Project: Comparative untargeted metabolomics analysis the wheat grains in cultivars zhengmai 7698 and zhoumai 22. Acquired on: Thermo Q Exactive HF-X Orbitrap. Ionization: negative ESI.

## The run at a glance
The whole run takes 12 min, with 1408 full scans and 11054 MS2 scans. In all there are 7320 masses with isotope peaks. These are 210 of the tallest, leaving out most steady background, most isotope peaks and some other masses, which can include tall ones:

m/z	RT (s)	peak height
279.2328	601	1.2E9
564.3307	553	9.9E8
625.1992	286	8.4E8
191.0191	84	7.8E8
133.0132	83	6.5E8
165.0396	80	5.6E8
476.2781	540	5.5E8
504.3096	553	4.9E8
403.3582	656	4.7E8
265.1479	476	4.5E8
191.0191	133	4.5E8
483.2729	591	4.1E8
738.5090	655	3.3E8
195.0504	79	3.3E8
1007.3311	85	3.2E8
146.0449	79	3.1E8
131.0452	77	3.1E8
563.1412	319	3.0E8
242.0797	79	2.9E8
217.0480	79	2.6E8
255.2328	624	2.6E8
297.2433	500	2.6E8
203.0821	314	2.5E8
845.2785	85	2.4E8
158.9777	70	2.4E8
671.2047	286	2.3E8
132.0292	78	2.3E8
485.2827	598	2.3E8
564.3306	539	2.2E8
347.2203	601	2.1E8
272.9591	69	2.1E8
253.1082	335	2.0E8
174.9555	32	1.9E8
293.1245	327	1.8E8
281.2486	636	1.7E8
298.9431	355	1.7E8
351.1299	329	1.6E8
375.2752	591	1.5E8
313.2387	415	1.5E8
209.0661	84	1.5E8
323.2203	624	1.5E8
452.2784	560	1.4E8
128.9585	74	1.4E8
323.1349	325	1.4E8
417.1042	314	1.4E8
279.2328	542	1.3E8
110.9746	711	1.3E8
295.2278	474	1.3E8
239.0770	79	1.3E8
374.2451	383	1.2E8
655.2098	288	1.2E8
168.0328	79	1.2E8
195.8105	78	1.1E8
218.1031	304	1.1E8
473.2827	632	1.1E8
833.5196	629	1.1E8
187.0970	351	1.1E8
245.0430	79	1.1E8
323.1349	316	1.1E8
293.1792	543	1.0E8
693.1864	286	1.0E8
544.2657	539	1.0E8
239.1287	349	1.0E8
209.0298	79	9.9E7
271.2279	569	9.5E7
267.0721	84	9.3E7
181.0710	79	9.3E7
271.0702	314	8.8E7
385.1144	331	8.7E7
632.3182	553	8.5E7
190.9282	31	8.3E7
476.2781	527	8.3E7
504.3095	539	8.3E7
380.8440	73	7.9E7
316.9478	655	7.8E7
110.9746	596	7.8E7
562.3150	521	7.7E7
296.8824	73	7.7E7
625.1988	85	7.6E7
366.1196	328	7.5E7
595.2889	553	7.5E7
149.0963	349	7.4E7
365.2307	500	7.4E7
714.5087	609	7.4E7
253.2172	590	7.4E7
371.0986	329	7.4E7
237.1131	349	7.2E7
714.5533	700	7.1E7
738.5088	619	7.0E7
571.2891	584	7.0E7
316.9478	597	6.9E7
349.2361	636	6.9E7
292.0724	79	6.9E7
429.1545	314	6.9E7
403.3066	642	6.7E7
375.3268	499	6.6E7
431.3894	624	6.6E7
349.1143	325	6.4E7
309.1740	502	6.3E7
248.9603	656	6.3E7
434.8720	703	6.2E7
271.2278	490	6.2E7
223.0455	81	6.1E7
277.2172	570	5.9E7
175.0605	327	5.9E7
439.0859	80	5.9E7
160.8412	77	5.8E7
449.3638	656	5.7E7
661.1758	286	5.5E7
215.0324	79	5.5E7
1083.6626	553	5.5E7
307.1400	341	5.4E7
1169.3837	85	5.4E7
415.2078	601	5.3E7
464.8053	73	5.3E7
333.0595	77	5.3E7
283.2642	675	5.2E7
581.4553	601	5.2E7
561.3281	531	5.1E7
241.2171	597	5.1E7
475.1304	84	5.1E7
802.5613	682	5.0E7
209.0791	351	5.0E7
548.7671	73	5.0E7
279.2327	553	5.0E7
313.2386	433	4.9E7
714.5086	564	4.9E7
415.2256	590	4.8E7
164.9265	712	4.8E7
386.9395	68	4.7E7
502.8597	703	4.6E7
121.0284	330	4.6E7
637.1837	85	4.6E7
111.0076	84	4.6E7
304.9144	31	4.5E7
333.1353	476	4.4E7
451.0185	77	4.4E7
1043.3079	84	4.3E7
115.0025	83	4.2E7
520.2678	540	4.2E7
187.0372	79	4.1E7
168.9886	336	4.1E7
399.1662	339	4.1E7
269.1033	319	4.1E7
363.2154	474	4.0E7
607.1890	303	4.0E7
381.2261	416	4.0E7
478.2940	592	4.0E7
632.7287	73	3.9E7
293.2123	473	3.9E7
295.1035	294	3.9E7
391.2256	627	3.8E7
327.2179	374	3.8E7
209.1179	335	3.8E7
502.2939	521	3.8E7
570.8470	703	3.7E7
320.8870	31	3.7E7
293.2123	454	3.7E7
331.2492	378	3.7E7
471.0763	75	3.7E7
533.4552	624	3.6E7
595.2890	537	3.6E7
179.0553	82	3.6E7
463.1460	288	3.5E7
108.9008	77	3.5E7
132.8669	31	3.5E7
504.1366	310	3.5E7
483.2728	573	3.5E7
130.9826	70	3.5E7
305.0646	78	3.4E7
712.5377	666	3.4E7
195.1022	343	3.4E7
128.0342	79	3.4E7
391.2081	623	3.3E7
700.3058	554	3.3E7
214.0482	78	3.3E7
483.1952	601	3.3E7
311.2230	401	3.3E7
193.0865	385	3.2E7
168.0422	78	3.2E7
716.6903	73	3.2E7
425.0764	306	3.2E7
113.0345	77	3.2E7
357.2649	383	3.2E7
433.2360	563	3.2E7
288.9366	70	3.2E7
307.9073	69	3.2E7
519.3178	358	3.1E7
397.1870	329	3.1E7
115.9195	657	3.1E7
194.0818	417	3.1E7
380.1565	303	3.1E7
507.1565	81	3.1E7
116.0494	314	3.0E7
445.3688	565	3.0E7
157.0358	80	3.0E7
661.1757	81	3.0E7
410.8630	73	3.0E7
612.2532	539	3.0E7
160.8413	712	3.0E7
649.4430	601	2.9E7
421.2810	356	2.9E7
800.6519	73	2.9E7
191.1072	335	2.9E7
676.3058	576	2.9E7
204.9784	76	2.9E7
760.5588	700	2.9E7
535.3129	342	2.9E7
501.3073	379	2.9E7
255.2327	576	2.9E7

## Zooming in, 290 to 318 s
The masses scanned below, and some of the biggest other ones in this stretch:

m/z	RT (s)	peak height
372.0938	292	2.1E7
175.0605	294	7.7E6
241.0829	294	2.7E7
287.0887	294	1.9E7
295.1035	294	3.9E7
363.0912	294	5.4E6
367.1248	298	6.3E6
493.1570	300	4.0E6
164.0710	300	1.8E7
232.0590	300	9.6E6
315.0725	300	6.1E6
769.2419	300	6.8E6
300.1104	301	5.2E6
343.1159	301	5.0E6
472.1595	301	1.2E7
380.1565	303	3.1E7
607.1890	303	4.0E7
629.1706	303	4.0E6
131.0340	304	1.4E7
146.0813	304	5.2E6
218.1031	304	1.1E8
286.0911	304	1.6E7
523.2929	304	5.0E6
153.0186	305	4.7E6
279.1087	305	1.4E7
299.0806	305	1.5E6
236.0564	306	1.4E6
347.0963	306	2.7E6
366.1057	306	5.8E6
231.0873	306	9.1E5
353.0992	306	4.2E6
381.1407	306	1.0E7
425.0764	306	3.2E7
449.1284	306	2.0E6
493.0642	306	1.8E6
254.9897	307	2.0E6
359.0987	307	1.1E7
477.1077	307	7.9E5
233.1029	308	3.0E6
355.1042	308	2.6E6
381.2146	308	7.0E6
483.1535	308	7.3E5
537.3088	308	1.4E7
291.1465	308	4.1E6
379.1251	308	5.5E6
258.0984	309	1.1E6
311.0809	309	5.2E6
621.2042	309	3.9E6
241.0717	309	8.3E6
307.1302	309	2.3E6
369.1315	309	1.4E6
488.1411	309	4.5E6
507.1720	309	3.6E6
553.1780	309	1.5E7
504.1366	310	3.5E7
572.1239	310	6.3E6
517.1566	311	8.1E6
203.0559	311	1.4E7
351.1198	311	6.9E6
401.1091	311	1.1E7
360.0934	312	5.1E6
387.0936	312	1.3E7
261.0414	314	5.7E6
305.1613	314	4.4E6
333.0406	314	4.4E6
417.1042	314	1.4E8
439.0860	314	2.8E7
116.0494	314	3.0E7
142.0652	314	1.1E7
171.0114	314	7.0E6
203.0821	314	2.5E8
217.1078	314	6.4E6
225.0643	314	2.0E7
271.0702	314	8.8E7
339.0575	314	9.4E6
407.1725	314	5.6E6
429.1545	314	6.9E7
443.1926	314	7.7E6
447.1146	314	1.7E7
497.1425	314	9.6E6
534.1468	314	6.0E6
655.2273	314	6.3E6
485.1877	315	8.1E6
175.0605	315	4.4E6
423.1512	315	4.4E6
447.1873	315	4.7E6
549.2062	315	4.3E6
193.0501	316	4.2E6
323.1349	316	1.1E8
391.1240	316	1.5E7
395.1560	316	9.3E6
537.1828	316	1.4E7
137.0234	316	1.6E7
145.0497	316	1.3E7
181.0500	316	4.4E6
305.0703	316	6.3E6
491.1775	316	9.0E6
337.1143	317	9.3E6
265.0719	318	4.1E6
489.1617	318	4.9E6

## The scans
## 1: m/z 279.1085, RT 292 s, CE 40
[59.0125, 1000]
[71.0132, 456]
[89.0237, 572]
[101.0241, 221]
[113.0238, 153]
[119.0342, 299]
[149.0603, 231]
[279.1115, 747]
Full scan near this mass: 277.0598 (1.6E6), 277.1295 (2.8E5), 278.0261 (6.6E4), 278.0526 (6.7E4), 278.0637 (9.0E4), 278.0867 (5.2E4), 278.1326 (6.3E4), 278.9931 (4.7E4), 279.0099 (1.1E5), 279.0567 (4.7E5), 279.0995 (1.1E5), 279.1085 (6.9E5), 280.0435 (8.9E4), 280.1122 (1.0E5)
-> Unassigned. The spectrum may be mixed.

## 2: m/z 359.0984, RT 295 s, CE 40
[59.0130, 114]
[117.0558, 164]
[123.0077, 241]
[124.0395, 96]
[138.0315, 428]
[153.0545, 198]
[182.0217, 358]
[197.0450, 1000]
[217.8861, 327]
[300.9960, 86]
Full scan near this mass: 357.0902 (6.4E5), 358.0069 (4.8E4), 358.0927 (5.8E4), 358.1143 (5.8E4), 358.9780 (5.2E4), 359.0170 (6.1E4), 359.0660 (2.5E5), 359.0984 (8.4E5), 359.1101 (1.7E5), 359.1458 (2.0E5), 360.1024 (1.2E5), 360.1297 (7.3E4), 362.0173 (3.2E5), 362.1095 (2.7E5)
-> Ion formula C15H19O10-; adduct and structure open. This scan alone may not settle the call. Estimated probability 0.98.
Assigned peaks:
197.0450 = C9H9O5-
182.0217 = C8H6O5-•
153.0545 = C8H9O3-
138.0315 = C7H6O3-•
117.0558 = C5H9O3-
59.0130 = C2H3O2-

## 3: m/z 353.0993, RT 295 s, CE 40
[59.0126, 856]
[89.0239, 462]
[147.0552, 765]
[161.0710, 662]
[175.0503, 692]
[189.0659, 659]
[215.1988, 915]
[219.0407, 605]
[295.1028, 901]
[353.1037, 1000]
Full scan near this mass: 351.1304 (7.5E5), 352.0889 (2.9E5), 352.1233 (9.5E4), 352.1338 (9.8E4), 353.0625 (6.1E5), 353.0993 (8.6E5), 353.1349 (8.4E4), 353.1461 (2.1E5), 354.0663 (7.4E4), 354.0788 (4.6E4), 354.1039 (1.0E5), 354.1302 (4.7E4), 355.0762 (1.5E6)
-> Not annotated. The spectrum may be mixed.

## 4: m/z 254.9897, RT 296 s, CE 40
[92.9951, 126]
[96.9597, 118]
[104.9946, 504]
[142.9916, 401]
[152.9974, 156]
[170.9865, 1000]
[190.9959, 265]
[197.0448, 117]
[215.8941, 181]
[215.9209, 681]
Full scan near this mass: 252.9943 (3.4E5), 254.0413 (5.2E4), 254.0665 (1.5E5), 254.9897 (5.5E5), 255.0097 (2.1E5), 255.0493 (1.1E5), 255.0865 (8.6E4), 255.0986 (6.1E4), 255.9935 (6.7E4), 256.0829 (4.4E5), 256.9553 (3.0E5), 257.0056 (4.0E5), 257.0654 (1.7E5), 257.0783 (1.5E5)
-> Tentative composition C6H2F7O3-. This scan alone may not settle the call. Estimated probability 0.84.
Assigned peaks:
152.9974 = C2H2F5O2-
142.9916 = C4F5-
104.9946 = C4F3-
92.9951 = C3F3-

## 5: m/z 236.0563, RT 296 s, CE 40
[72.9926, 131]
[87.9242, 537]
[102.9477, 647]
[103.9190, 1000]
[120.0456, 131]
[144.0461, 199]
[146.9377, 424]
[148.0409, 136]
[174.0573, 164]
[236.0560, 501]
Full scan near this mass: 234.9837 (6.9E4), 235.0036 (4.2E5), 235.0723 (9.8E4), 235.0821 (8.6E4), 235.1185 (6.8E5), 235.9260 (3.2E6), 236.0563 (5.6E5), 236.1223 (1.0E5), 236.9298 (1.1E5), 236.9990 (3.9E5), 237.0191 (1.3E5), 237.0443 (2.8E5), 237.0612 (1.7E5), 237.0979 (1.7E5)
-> Not annotated. The spectrum may be mixed.

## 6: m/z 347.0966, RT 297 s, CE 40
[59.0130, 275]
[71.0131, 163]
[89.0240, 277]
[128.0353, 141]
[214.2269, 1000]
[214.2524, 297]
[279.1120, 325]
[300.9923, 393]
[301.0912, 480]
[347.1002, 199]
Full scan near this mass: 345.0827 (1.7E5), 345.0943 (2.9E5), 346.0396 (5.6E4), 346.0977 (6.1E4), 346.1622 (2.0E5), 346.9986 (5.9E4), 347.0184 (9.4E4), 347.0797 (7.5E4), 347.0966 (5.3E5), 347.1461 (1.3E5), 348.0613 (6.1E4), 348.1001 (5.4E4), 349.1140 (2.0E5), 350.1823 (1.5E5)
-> Tentative composition C12H20NaO10-. Another ion of the same compound would help confirm this. Much of the strong signal is not assigned to this ion.

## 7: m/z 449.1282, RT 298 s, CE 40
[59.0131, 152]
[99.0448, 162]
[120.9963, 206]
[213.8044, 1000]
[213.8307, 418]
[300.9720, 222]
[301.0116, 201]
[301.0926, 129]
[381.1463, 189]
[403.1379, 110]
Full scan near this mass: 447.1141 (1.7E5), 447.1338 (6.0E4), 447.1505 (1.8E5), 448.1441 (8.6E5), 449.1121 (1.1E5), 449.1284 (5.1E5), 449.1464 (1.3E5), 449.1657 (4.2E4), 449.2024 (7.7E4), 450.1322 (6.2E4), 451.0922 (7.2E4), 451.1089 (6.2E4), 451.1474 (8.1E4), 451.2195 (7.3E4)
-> Tentative composition C16H24F3O11-. Another ion of the same compound would help confirm this. Much of the strong signal is not assigned to this ion.

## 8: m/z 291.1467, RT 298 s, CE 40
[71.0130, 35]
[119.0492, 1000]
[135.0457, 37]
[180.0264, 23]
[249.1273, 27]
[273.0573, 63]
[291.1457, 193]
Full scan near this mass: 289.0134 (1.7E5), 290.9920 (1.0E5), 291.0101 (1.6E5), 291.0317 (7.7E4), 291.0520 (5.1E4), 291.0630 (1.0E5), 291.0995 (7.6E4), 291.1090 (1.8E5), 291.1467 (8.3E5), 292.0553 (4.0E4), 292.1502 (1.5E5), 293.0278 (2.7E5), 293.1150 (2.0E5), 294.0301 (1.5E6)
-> Tentative formulas, best first: C14H19N4O3- 0.29.

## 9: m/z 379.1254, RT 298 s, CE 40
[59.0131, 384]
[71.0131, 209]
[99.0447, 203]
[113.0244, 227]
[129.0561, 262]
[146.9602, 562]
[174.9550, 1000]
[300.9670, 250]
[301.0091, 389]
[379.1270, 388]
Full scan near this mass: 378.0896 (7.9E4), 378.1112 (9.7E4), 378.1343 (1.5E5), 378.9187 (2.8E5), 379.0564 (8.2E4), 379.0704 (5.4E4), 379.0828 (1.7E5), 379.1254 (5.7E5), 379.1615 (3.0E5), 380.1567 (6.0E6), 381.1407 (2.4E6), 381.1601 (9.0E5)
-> Tentative composition C15H23O11-. Another ion of the same compound would help confirm this. The spectrum may be mixed.

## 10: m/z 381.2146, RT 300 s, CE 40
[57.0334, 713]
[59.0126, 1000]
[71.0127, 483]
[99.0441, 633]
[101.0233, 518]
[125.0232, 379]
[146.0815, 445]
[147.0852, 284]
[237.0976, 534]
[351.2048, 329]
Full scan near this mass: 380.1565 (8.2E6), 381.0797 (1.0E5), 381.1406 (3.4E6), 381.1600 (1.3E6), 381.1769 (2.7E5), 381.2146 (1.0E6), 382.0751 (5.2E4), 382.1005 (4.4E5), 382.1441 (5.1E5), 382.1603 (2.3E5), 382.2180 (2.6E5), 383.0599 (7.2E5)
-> Tentative formulas, best first: C18H29N4O5- 0.43. The spectrum may be mixed.

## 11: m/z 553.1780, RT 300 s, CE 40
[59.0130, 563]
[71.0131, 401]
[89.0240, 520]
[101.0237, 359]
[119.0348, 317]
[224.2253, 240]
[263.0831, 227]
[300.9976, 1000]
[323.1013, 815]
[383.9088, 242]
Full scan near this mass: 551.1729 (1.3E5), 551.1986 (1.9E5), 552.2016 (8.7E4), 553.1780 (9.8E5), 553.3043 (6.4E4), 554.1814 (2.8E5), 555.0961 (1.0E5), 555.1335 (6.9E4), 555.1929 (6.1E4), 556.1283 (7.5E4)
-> Tentative composition C22H33O16-. Another ion of the same compound would help confirm this. Estimated probability 0.89.
Assigned peaks:
119.0348 = C4H7O4-
101.0237 = C4H5O3-
89.0240 = C3H5O3-
71.0131 = C3H3O2-
59.0130 = C2H3O2-

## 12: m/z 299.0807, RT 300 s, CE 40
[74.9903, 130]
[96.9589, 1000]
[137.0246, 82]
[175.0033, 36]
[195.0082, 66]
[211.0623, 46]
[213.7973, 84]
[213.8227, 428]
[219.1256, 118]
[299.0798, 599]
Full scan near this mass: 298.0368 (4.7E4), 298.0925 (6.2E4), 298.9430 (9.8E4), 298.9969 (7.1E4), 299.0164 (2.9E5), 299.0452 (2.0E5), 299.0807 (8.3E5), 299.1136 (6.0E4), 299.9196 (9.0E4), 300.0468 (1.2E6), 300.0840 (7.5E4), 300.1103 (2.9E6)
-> Tentative composition C10H19O8S-. Estimated probability 0.62.
Assigned peaks:
299.0798 = C10H19O8S- (precursor)
211.0623 = C7H15O5S- (C3H4O3 lost)
96.9589 = HO4S-
74.9903 = C2H3OS-

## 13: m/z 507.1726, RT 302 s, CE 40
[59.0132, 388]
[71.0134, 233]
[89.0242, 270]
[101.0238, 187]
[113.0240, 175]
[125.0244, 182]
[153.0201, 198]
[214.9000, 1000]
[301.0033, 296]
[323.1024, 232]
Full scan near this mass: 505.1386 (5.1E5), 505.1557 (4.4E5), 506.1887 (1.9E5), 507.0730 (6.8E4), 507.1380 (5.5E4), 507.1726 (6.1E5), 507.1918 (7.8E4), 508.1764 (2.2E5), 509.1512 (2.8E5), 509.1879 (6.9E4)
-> Tentative composition C21H31O14-. Estimated probability 0.81.
Assigned peaks:
125.0244 = C6H5O3-
113.0240 = C5H5O3-
101.0238 = C4H5O3-
89.0242 = C3H5O3-
71.0134 = C3H3O2-
59.0132 = C2H3O2-

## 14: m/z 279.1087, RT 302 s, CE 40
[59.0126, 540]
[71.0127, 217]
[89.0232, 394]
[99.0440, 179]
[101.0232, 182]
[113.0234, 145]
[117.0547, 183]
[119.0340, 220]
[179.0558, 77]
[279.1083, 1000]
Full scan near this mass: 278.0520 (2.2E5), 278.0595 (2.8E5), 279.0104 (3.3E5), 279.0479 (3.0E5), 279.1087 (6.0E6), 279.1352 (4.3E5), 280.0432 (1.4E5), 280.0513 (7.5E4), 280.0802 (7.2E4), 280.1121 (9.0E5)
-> Mass differences fit C6H10O5 to 117.0547, C6H12O6 to 99.0440.

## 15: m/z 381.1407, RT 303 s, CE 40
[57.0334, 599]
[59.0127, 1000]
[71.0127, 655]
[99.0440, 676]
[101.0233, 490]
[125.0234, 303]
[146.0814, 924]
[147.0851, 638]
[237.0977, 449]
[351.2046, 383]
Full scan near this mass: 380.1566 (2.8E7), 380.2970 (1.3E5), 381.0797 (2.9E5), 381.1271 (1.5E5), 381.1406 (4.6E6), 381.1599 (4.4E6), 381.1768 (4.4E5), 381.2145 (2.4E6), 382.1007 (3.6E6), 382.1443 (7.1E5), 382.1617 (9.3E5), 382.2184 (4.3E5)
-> Ion formula C15H25O11-; adduct and structure open. Estimated probability 0.98.
Assigned peaks:
125.0234 = C6H5O3-
101.0233 = C4H5O3-
99.0440 = C5H7O2-
71.0127 = C3H3O2-
59.0127 = C2H3O2-
57.0334 = C3H5O-

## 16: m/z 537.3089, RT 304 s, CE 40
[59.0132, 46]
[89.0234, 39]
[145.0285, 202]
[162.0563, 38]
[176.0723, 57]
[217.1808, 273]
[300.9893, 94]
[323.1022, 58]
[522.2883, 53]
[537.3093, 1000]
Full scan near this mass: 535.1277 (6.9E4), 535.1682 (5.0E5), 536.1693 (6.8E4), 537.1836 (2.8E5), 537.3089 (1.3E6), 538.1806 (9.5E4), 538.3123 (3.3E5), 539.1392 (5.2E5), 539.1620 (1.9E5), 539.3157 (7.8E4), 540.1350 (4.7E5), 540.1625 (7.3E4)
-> Unknown.

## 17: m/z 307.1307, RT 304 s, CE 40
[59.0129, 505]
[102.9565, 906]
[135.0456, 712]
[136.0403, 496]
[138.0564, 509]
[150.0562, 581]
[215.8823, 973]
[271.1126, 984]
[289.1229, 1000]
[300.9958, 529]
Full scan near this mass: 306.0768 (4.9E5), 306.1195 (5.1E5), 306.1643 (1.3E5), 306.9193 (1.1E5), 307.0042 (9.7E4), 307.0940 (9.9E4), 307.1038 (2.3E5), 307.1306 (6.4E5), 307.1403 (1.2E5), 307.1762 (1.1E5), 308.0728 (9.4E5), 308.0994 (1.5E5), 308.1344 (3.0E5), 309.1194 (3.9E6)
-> No confident match or formula. The spectrum may be mixed.

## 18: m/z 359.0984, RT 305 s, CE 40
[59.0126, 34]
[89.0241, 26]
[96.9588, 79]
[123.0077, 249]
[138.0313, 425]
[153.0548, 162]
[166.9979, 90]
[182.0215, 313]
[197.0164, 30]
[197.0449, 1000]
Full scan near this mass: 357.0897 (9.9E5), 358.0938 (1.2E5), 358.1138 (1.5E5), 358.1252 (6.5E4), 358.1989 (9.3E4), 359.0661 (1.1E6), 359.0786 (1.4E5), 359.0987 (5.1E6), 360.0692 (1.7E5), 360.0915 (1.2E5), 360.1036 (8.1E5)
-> Ion formula C15H19O10-; adduct and structure open. Estimated probability 1.00. Class: Tannins.
Assigned peaks:
197.0449 = C9H9O5-
182.0215 = C8H6O5-•
153.0548 = C8H9O3-
138.0313 = C7H6O3-•

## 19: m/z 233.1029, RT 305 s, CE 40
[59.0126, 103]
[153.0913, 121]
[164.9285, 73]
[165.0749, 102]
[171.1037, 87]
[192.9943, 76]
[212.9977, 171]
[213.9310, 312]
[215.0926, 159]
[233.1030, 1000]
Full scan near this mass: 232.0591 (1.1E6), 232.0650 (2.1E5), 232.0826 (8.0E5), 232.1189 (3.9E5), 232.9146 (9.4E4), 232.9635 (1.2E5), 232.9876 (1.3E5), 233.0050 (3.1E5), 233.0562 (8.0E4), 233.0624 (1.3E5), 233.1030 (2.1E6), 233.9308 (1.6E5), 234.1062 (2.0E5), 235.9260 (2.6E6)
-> Unknown.

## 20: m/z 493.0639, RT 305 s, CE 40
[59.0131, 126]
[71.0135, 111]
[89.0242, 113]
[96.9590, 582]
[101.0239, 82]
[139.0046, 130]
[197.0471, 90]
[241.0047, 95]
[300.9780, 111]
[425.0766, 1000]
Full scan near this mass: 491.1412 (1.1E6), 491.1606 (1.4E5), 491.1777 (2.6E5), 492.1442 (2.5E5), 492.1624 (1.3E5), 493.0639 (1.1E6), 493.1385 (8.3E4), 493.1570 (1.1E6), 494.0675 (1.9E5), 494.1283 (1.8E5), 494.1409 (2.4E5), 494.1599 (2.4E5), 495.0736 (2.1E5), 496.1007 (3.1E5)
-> Tentative composition C16H22NaO14S-. Another ion of the same compound would help confirm this. The spectrum may be mixed.

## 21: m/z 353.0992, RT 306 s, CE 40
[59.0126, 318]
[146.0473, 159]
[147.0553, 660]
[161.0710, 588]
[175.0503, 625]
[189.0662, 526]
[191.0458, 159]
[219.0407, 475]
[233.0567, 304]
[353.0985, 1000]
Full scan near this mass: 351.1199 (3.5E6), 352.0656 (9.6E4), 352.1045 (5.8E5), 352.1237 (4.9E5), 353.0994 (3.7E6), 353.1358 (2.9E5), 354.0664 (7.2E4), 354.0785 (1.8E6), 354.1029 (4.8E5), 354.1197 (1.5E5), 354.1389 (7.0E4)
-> Ion C15H17N2O8-, likely [M-H]- of C15H18N2O8; structure open. Estimated probability 0.91. Class: Diazanaphthalenes.
Assigned peaks:
353.0985 = C15H17N2O8- (precursor)
191.0458 = C9H7N2O3-
189.0662 = C10H9N2O2-
175.0503 = C9H7N2O2-
161.0710 = C9H9N2O-
147.0553 = C8H7N2O-
146.0473 = C8H6N2O-•
59.0126 = C2H3O2-

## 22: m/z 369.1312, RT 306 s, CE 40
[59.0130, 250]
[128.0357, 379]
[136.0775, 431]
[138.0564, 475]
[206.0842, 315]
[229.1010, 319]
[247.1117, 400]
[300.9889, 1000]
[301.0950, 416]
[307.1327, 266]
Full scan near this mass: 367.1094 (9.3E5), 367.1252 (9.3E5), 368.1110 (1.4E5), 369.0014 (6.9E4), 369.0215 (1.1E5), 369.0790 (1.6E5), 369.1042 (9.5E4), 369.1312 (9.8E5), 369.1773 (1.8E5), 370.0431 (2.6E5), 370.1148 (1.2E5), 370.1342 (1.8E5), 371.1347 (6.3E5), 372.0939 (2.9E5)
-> Ion formula C14H23O11-; adduct and structure open. What was isolated is the M+2 isotope of that ion.

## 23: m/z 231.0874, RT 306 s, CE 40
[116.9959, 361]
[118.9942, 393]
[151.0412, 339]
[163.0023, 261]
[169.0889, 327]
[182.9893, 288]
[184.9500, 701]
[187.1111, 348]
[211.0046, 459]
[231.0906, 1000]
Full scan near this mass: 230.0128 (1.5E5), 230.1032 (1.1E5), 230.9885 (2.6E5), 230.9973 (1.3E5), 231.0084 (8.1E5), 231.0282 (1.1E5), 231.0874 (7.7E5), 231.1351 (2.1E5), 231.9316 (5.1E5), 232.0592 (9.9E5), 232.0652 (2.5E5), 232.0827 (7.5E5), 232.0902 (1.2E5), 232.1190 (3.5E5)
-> No confident match or formula. The spectrum may be mixed.

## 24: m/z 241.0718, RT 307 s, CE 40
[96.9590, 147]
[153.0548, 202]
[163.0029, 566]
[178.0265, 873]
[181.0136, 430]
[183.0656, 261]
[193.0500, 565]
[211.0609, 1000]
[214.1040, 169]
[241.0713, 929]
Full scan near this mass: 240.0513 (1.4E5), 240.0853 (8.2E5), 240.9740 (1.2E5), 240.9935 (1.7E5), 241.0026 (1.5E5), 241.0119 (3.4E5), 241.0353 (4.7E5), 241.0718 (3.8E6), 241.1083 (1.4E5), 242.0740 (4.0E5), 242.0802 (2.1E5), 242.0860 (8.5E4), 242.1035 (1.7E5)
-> Tentative composition C11H13O6-. This scan alone may not settle the call. Estimated probability 0.83.
Assigned peaks:
241.0713 = C11H13O6- (precursor)
193.0500 = C10H9O4- (CH4O2 lost)
183.0656 = C9H11O4- (C2H2O2 lost)
181.0136 = C8H5O5- (C3H8O lost)
178.0265 = C9H6O4-•
153.0548 = C8H9O3- (C3H4O3 lost)

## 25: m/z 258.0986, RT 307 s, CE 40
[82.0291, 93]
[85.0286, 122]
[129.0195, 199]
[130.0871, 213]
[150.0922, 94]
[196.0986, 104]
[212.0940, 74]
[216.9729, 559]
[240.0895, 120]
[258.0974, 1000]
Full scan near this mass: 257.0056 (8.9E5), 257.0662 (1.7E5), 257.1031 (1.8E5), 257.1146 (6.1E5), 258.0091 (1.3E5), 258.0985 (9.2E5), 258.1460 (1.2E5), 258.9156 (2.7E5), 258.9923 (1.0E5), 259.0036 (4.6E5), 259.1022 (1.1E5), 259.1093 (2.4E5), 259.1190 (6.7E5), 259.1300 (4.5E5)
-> Tentative composition C11H16NO6-.

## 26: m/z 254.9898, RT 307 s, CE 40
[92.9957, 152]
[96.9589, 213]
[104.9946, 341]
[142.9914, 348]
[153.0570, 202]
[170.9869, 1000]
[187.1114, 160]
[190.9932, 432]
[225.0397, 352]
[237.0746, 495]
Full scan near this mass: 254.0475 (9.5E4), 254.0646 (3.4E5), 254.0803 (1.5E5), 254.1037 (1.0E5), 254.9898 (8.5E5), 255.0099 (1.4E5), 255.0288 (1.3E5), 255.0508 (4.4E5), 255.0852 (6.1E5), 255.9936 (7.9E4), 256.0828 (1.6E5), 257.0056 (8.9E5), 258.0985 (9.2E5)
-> Tentative composition C6H2F7O3-. Estimated probability 0.86. The spectrum may be mixed.
Assigned peaks:
190.9932 = C5HF6O- (CHFO2 lost)
142.9914 = C4F5-
104.9946 = C4F3-
92.9957 = C3F3-

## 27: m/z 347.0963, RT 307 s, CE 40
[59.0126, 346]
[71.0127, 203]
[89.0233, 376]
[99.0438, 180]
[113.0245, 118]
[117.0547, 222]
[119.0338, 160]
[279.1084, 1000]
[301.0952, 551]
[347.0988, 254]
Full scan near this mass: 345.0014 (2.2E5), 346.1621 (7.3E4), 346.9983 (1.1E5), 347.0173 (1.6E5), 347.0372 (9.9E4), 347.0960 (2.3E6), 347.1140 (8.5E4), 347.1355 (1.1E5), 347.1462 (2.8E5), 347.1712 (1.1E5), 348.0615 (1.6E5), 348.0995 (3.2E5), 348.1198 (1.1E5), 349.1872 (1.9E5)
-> Tentative composition C12H20NaO10-. Another ion of the same compound would help confirm this. Estimated probability 0.82.
Assigned peaks:
119.0338 = C4H7O4-
117.0547 = C5H9O3-
113.0245 = C5H5O3-
99.0438 = C5H7O2-
89.0233 = C3H5O3-
71.0127 = C3H3O2-
59.0126 = C2H3O2-

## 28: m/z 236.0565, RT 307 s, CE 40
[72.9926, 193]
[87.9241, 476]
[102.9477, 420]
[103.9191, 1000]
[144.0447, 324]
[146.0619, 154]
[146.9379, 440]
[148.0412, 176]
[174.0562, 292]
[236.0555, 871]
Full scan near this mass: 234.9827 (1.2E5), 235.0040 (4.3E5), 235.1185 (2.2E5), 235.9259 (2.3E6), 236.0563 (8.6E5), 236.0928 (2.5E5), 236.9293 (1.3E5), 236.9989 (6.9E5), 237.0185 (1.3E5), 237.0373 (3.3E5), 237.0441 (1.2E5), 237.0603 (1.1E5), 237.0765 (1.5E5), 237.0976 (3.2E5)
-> Tentative composition C11H10NO5-. The spectrum may be mixed.

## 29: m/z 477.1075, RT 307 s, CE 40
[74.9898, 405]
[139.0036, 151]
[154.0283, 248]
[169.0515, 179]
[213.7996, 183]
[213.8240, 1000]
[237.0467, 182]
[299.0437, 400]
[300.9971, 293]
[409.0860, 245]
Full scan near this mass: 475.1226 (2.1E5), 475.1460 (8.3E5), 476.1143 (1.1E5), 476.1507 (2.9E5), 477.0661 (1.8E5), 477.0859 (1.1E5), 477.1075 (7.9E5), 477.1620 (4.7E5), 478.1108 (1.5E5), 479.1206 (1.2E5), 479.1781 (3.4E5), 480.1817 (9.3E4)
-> Unknown.

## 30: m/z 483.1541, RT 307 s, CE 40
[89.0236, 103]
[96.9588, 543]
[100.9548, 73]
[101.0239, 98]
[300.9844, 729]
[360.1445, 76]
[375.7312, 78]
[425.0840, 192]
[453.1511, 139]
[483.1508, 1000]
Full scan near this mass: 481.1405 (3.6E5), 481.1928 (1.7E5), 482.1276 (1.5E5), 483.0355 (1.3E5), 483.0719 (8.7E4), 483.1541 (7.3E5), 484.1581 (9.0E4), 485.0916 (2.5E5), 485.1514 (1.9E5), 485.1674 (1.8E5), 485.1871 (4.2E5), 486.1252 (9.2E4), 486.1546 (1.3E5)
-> Unknown.

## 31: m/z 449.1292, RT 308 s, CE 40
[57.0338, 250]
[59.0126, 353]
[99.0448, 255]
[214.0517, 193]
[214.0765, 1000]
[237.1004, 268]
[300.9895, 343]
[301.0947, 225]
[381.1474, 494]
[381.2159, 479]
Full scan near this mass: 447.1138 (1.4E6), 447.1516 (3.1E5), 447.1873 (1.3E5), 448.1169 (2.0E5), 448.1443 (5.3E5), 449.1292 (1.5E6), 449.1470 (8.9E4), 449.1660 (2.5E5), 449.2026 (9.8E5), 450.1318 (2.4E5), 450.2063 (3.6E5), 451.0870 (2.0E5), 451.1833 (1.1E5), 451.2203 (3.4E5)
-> Tentative composition C16H24F3O11-. Another ion of the same compound would help confirm this. Much of the strong signal is not assigned to this ion.

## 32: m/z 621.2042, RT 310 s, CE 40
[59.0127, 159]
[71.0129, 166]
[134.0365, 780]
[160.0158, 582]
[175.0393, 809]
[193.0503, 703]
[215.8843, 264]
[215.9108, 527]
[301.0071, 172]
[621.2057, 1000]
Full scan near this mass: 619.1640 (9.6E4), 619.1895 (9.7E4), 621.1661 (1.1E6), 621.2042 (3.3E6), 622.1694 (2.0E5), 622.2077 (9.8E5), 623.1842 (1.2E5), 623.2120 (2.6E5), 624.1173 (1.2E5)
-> No confident match or formula.

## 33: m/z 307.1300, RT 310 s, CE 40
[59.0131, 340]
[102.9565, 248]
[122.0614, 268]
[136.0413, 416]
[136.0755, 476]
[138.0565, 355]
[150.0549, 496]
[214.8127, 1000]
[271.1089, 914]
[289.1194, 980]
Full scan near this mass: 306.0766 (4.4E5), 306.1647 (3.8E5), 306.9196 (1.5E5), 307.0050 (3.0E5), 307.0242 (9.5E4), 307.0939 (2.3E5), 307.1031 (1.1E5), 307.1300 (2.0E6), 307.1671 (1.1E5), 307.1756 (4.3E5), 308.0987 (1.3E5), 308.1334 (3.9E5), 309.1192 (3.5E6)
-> No confident match or formula.

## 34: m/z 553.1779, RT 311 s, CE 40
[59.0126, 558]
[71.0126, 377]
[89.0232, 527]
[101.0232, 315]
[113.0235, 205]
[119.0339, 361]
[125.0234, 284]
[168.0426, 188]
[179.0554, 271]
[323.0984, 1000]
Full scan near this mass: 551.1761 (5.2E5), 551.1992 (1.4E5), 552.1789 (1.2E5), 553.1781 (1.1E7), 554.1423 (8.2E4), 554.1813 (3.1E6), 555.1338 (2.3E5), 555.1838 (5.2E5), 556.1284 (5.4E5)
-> Ion formula C22H33O16-; adduct and structure open. Estimated probability 0.99.
Assigned peaks:
179.0554 = C6H11O6-
125.0234 = C6H5O3-
119.0339 = C4H7O4-
113.0235 = C5H5O3-
101.0232 = C4H5O3-
89.0232 = C3H5O3-
71.0126 = C3H3O2-
59.0126 = C2H3O2-

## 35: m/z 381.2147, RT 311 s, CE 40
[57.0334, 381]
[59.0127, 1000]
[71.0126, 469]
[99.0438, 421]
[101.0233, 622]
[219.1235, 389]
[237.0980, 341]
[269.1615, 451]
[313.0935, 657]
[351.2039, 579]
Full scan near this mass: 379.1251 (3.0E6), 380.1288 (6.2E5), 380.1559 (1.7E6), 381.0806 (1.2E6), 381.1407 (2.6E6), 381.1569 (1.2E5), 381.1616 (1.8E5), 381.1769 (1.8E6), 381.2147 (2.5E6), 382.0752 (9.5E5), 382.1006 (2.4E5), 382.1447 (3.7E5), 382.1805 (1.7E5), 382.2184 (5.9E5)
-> No annotation. The spectrum may be mixed.

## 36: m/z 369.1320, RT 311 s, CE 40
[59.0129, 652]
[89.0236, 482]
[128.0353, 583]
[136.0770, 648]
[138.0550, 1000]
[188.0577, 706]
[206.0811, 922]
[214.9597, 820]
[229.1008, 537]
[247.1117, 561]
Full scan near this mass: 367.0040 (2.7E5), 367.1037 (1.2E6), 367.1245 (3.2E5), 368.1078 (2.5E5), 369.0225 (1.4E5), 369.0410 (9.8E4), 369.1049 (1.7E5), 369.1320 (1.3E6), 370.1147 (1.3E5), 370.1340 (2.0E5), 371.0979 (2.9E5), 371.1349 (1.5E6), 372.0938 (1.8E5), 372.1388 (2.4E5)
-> Unknown.

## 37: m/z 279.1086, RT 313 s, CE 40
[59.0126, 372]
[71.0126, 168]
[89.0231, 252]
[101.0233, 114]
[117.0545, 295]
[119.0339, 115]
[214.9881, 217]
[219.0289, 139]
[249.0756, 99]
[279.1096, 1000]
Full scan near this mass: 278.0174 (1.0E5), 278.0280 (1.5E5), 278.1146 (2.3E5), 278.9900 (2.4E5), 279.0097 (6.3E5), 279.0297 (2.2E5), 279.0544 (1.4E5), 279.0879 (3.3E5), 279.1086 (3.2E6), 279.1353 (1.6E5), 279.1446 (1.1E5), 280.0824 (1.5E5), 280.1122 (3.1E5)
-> Mass differences fit C6H10O5 to 117.0545.

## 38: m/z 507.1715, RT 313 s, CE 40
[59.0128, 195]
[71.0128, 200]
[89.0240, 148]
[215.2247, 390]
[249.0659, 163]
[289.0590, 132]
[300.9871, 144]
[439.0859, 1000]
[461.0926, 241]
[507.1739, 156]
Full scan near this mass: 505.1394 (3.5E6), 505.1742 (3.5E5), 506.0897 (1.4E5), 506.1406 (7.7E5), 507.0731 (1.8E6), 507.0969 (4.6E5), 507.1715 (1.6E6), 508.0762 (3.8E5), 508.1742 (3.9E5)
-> Tentative composition C21H31O14-. Another ion of the same compound would help confirm this. Much of the strong signal is not assigned to this ion. The spectrum may be mixed.

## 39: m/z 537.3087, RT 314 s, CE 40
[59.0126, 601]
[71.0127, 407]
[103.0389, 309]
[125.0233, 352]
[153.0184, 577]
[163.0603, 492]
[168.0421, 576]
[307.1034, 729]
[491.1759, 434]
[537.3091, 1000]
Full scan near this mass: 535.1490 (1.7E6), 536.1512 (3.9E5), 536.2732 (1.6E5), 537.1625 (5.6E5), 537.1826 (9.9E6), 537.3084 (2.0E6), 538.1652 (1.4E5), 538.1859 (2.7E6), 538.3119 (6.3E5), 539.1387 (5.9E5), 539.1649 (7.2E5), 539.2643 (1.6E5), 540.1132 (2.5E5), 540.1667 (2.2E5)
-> Tentative formulas, best first: C30H41N4O5- 0.21. The spectrum may be mixed.

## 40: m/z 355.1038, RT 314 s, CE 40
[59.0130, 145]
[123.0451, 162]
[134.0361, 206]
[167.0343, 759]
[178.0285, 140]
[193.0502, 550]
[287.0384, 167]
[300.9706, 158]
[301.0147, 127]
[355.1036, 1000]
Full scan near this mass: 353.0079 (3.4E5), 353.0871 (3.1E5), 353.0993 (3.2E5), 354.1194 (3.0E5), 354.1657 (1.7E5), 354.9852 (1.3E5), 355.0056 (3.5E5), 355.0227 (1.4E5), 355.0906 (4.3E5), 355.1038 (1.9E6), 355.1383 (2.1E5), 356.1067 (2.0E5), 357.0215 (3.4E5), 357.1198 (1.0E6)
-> Mass differences fit C5H8 to 287.0384, C6H10O5 to 193.0502.

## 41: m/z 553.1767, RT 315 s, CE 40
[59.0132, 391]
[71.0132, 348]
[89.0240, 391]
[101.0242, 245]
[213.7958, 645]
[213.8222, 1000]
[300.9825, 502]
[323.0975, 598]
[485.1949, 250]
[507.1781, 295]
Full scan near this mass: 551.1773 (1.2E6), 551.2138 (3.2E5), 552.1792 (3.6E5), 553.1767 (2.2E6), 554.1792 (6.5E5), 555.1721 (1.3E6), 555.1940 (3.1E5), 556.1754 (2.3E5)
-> Tentative composition C22H33O16-.

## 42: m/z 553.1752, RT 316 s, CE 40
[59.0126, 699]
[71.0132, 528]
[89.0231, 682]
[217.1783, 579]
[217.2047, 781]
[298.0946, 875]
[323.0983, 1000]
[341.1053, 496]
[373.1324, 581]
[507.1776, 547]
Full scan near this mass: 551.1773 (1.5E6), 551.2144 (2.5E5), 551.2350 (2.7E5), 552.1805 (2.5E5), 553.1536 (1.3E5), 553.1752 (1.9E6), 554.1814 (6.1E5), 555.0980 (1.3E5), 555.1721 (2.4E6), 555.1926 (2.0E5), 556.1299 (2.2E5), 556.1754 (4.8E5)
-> Tentative composition C22H33O16-. This scan alone may not settle the call.

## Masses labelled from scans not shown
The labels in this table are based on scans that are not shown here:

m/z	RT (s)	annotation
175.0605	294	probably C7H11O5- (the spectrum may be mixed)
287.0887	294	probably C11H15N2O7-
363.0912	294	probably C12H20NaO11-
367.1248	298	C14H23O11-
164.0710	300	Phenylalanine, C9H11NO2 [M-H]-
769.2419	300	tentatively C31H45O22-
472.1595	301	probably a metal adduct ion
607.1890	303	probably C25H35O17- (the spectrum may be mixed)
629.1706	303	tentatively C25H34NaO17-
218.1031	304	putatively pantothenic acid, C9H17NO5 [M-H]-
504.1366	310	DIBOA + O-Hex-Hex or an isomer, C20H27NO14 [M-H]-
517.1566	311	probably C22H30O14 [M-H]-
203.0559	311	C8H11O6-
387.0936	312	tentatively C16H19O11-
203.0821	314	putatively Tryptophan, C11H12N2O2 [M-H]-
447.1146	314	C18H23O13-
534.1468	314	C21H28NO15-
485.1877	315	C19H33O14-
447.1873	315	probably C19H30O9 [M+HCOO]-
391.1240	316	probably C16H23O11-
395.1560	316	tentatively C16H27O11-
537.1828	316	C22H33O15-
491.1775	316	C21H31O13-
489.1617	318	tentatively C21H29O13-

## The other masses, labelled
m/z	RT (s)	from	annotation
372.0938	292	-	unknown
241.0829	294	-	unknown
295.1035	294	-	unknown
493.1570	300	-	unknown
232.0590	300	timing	probably [M-H+HCOONa]- of the molecule that gives 164.0710 (Phenylalanine)
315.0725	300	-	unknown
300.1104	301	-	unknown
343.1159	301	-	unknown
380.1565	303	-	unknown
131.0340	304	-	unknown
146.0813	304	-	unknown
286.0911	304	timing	probably [M-H+HCOONa]- of the molecule that gives 218.1031 (putatively pantothenic acid)
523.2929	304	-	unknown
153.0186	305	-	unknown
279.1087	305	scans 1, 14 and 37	unknown
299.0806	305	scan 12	tentatively C10H19O8S-
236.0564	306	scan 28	tentatively C11H10NO5- (the spectrum may be mixed)
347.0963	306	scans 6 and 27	tentatively C12H20NaO10- (the spectrum may be mixed)
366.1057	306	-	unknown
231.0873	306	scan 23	unknown
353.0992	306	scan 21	probably C15H18N2O8 [M-H]-
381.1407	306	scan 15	C15H25O11-
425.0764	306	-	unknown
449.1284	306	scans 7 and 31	tentatively C16H24F3O11- (the spectrum may be mixed)
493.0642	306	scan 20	tentatively C16H22NaO14S- (the spectrum may be mixed)
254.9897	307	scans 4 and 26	tentatively C6H2F7O3-
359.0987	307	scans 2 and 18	probably C15H19O10-
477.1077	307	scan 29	unknown
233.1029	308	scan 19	unknown
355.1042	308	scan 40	unknown
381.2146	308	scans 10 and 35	unknown
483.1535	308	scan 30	unknown
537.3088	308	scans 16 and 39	unknown
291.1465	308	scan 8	unknown
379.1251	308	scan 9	tentatively C15H23O11- (the spectrum may be mixed)
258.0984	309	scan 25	tentatively C11H16NO6-
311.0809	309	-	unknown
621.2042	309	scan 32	unknown
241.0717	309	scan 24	tentatively C11H13O6-
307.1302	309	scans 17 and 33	unknown
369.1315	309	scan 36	unknown
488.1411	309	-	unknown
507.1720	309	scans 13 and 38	tentatively C21H31O14-
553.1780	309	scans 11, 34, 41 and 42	tentatively C22H33O16-
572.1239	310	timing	probably [M-H+HCOONa]- of the molecule that gives 504.1366 (DIBOA + O-Hex-Hex or an isomer)
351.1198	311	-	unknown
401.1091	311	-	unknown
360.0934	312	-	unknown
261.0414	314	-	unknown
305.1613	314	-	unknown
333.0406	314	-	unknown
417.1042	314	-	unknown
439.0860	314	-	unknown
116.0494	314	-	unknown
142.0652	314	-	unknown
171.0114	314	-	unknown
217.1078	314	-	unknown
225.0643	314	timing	probably [M+Na-2H]- of the molecule that gives 203.0821 (putatively Tryptophan)
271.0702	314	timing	probably [M-H+HCOONa]- of the molecule that gives 203.0821 (putatively Tryptophan)
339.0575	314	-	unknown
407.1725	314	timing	probably [2M-H]- of the molecule that gives 203.0821 (putatively Tryptophan)
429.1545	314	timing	probably [2M+Na-2H]- of the molecule that gives 203.0821 (putatively Tryptophan)
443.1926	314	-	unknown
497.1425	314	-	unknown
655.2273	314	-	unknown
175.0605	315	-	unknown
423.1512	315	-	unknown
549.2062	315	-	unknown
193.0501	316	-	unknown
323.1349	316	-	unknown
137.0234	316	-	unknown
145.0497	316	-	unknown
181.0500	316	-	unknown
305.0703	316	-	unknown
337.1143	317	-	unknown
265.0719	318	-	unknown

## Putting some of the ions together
- At 300 s, 2 masses probably come from one molecule, Phenylalanine (C9H11NO2): 164.0710 [M-H]- and 232.0590 [M-H+HCOONa]-.
- At 304 s, 2 masses probably come from one molecule, putatively pantothenic acid (C9H17NO5): 218.1031 [M-H]- and 286.0911 [M-H+HCOONa]-.
- At 310 s, 2 masses probably come from one molecule, DIBOA + O-Hex-Hex or an isomer (C20H27NO14): 504.1366 [M-H]- and 572.1239 [M-H+HCOONa]-.
- At 314 s, 5 masses probably come from one molecule, putatively Tryptophan (C11H12N2O2): 203.0821 [M-H]-, 225.0643 [M+Na-2H]-, 271.0702 [M-H+HCOONa]-, 407.1725 [2M-H]- and 429.1545 [2M+Na-2H]-.